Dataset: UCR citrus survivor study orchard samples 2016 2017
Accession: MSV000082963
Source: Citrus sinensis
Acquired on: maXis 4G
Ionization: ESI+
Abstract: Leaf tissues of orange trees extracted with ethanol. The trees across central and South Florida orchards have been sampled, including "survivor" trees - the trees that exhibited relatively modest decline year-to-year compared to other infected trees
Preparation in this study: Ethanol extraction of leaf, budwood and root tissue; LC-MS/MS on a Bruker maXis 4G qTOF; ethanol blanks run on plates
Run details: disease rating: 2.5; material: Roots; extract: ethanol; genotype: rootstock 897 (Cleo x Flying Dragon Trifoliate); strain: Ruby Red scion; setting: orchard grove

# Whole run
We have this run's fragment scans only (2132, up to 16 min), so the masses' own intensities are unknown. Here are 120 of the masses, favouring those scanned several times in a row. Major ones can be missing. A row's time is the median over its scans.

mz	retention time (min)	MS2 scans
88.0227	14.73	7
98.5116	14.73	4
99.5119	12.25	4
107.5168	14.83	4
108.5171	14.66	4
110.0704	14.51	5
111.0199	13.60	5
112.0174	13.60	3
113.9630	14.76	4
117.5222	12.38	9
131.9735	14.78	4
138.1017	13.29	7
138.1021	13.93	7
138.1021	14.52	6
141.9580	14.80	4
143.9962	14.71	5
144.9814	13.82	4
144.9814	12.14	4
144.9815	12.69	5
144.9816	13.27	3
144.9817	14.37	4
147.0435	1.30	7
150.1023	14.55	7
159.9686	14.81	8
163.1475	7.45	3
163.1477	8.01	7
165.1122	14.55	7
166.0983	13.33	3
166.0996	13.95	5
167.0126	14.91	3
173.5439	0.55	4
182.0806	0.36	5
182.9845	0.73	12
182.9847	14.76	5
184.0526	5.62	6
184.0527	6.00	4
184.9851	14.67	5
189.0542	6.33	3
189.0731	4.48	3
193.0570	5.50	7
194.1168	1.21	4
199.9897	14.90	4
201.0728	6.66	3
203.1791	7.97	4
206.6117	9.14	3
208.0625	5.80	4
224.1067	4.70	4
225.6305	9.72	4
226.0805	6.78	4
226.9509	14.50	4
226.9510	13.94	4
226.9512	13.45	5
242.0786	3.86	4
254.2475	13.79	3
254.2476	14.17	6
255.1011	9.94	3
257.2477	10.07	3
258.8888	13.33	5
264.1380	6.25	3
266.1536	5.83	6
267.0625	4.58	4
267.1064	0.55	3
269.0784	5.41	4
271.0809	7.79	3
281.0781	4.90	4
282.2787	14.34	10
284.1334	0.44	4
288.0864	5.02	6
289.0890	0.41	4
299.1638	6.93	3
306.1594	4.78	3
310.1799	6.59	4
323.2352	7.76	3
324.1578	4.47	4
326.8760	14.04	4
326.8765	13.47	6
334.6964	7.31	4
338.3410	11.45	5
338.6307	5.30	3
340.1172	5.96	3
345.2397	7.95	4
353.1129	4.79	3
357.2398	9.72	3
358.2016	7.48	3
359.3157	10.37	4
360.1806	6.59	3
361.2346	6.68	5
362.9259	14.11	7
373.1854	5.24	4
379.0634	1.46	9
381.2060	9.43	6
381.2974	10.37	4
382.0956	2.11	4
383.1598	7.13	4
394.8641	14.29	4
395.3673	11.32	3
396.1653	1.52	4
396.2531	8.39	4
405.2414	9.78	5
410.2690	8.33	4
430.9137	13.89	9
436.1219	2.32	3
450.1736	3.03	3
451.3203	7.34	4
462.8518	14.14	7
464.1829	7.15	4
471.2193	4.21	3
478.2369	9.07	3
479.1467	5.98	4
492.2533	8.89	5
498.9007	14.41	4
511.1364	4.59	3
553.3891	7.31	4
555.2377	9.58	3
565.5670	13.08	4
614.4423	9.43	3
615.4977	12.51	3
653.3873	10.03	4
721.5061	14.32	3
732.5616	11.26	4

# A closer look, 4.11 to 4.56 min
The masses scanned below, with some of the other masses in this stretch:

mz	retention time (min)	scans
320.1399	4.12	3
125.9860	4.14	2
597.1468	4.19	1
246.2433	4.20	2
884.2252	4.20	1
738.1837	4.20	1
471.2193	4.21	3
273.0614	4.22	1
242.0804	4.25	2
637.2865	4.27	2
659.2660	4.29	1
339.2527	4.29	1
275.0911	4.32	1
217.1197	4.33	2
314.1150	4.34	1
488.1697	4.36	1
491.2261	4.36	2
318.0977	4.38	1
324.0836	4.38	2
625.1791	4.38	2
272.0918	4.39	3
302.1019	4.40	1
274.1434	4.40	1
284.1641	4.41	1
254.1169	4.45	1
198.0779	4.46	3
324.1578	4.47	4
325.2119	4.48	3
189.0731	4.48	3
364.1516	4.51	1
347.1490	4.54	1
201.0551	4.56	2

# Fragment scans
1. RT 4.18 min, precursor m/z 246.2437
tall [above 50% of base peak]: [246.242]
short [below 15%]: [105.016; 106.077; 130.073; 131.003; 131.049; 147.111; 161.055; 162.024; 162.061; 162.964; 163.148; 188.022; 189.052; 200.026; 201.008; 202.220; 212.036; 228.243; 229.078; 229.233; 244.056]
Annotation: Ion formula probably C14H32NO2+. This scan alone may not settle the call.

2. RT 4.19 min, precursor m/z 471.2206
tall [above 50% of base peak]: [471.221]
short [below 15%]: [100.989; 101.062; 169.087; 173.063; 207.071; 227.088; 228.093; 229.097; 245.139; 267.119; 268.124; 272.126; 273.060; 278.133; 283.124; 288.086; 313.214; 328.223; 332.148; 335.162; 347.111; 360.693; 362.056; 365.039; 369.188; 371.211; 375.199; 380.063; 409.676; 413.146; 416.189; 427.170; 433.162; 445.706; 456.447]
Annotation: Likely formula C21H36O10 ([M+Na]+, ion C21H36NaO10+). This scan alone may not settle the call. Confidence 0.92.
Annotated peaks:
- 471.221 C21H36NaO10+ (precursor)
- 313.214 C19H30NaO2+
- 273.060 C11H13O8+
- 245.139 C12H21O5+
- 227.088 C9H16NaO5+

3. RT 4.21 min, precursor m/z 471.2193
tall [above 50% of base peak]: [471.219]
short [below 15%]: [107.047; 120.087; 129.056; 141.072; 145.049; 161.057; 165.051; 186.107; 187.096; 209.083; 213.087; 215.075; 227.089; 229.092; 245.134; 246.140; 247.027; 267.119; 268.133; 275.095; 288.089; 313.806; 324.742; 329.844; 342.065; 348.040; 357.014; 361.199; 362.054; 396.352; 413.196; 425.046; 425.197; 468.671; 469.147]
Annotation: Likely formula C21H36O10 ([M+Na]+, ion C21H36NaO10+). This scan alone may not settle the call. Confidence 0.92.
Annotated peaks:
- 471.219 C21H36NaO10+ (precursor)
- 361.199 C19H30NaO5+
- 275.095 C8H19O10+
- 245.134 C10H22NaO5+
- 215.075 C6H15O8+
- 187.096 C9H15O4+
- 165.051 C7H10NaO3+
- 161.057 C8H10NaO2+
- 145.049 C6H9O4+

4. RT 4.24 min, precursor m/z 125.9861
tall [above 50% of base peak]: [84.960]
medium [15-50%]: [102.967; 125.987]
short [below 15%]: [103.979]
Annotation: Reads as iron adduct ion (FeC3H6N2+). This scan alone may not settle the call. Confidence 0.87.

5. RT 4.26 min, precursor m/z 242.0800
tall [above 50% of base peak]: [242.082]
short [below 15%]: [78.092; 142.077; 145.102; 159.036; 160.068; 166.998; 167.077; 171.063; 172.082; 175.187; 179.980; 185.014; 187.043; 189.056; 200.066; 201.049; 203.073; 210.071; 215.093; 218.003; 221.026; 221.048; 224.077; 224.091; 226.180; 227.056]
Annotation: Ion formula C14H12NO3+; adduct and structure open. This scan alone may not settle the call.

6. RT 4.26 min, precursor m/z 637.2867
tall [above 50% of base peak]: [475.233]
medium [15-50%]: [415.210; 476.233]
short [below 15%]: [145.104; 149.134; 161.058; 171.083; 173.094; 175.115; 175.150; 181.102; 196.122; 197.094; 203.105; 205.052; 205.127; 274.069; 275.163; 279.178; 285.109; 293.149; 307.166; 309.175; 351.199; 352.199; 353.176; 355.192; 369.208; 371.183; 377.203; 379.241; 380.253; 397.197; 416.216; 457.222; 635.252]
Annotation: Likely formula C32H44O13 ([M+H]+, ion C32H45O13+). Confidence 0.89.
Annotated peaks:
- 475.233 C26H35O8+
- 457.222 C26H33O7+
- 415.210 C24H31O6+
- 397.197 C24H29O5+
- 379.241 C29H31+
- 371.183 C22H27O5+
- 369.208 C16H33O9+
- 351.199 C16H31O8+
- 307.166 C21H23O2+
- 197.094 C14H13O+

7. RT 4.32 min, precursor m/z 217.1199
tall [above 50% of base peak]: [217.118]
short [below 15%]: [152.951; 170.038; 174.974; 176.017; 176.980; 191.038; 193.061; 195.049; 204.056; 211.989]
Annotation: Ion formula C12H18NaO2+; adduct and structure open. This ion alone may not settle the call.

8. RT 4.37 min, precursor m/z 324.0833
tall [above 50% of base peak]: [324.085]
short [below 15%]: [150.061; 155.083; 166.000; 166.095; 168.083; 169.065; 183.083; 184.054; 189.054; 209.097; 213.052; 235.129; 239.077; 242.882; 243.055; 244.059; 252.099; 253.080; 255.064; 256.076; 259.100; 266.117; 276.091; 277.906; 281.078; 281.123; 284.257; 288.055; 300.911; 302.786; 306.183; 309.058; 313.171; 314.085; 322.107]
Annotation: Ion formula C16H15NNaO5+; adduct and structure open. This ion alone may not settle the call.

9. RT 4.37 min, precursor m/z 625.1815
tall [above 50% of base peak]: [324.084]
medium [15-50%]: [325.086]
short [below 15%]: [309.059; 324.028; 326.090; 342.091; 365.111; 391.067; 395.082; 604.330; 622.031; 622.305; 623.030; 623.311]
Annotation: Likely formula C16H15NO5 ([2M+Na]+, ion C32H30N2NaO10+). Confidence 0.83. Class: Quinolines and derivatives. This ion alone may not settle the call.

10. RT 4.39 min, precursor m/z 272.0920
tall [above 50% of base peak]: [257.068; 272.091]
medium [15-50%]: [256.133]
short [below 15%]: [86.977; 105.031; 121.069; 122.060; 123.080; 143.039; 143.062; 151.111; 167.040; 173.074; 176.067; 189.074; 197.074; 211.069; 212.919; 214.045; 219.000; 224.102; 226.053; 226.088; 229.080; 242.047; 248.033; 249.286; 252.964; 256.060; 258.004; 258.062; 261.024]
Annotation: Likely formula C15H13NO4 ([M+H]+, ion C15H14NO4+). This scan alone may not settle the call. Confidence 0.93.

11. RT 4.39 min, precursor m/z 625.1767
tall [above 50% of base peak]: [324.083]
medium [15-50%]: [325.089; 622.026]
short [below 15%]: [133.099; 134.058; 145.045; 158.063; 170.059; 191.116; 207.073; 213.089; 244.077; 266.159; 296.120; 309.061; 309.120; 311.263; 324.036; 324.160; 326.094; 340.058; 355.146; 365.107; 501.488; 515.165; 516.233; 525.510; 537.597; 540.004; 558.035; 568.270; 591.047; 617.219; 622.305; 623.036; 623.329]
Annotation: Likely formula C16H15NO5 ([2M+Na]+, ion C32H30N2NaO10+). Confidence 0.84. Class: Quinolines and derivatives. This ion alone may not settle the call.
Annotated peaks:
- 365.107 C18H18N2NaO5+

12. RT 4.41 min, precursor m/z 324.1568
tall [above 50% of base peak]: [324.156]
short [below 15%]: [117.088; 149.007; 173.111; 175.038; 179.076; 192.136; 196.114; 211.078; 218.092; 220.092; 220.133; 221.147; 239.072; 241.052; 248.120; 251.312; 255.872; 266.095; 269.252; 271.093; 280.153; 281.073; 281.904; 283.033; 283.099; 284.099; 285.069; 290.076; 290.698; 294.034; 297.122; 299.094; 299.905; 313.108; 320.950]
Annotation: Ion formula probably C20H22NO3+. This scan alone may not settle the call.

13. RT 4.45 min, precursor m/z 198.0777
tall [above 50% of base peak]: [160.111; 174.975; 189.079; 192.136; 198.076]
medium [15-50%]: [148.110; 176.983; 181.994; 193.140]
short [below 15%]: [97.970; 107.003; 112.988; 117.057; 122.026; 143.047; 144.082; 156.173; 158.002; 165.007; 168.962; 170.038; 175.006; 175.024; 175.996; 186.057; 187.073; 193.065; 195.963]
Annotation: No confident match or formula.

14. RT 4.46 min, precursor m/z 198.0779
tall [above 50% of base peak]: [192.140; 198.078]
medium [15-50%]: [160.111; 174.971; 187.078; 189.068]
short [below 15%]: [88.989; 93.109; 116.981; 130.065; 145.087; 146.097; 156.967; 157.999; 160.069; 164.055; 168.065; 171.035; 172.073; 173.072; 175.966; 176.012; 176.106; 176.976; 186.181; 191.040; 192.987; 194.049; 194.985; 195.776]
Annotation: By mass alone: 130.065 C9H8N+. Commonly read as 130.065 (indole methylene), though other structures fit.

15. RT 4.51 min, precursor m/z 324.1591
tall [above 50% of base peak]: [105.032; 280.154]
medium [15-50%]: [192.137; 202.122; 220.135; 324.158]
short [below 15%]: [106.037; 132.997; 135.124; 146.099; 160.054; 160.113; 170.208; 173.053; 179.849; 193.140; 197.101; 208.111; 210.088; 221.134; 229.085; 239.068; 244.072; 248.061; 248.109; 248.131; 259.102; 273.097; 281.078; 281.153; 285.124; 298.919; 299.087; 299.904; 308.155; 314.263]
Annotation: Ion formula probably C20H22NO3+. This scan alone may not settle the call.

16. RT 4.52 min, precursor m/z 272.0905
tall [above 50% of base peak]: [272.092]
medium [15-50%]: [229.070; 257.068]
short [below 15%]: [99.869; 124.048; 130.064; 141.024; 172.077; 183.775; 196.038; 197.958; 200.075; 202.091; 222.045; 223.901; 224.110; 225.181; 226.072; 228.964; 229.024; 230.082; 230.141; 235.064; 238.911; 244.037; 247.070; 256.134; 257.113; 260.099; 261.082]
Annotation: Ion formula probably C15H14NO4+. This scan alone may not settle the call.

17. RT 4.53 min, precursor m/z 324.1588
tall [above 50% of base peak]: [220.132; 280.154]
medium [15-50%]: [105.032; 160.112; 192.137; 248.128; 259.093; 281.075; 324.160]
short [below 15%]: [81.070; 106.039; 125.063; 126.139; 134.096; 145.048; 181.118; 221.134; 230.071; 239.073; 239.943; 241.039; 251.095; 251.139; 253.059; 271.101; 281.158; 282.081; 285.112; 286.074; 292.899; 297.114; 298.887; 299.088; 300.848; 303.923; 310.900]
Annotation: Ion formula probably C20H22NO3+. This scan alone may not settle the call.

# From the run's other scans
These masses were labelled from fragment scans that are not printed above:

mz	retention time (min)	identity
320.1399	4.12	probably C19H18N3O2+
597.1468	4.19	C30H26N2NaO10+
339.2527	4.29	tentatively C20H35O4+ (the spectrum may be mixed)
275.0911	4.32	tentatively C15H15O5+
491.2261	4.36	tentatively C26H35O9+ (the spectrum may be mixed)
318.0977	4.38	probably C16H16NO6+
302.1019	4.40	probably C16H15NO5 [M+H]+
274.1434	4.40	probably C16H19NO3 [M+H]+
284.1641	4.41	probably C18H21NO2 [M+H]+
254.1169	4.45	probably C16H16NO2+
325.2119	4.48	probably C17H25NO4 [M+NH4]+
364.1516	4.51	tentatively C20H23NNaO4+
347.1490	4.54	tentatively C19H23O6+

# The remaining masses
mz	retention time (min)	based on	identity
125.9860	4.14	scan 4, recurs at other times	probably an iron adduct ion (perhaps background, or a peak's tail)
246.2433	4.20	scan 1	tentatively C14H32NO2+
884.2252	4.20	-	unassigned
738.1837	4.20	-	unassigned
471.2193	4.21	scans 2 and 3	probably C21H36O10 [M+Na]+
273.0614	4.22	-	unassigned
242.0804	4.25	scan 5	probably C14H12NO3+
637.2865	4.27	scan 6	probably C32H44O13 [M+H]+
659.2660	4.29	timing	probably [M+Na]+ of the molecule that gives 637.2865 (C32H44O13)
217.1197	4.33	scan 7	probably C12H18NaO2+
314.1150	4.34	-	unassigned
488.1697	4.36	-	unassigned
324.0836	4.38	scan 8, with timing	probably [M+Na]+ of the molecule that gives 302.1019 (C16H15NO5)
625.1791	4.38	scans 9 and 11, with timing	probably [2M+Na]+ of the molecule that gives 302.1019 (C16H15NO5)
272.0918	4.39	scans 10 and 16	probably C15H13NO4 [M+H]+
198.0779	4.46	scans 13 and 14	unassigned
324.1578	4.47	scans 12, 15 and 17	tentatively C20H22NO3+
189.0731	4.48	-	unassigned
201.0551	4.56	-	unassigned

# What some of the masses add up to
- At 4.27 min, 2 masses probably come from one molecule, C32H44O13: 637.2865 [M+H]+ and 659.2660 [M+Na]+.
- At 4.40 min, 3 masses probably come from one molecule, C16H15NO5: 302.1019 [M+H]+, 324.0836 [M+Na]+ and 625.1791 [2M+Na]+.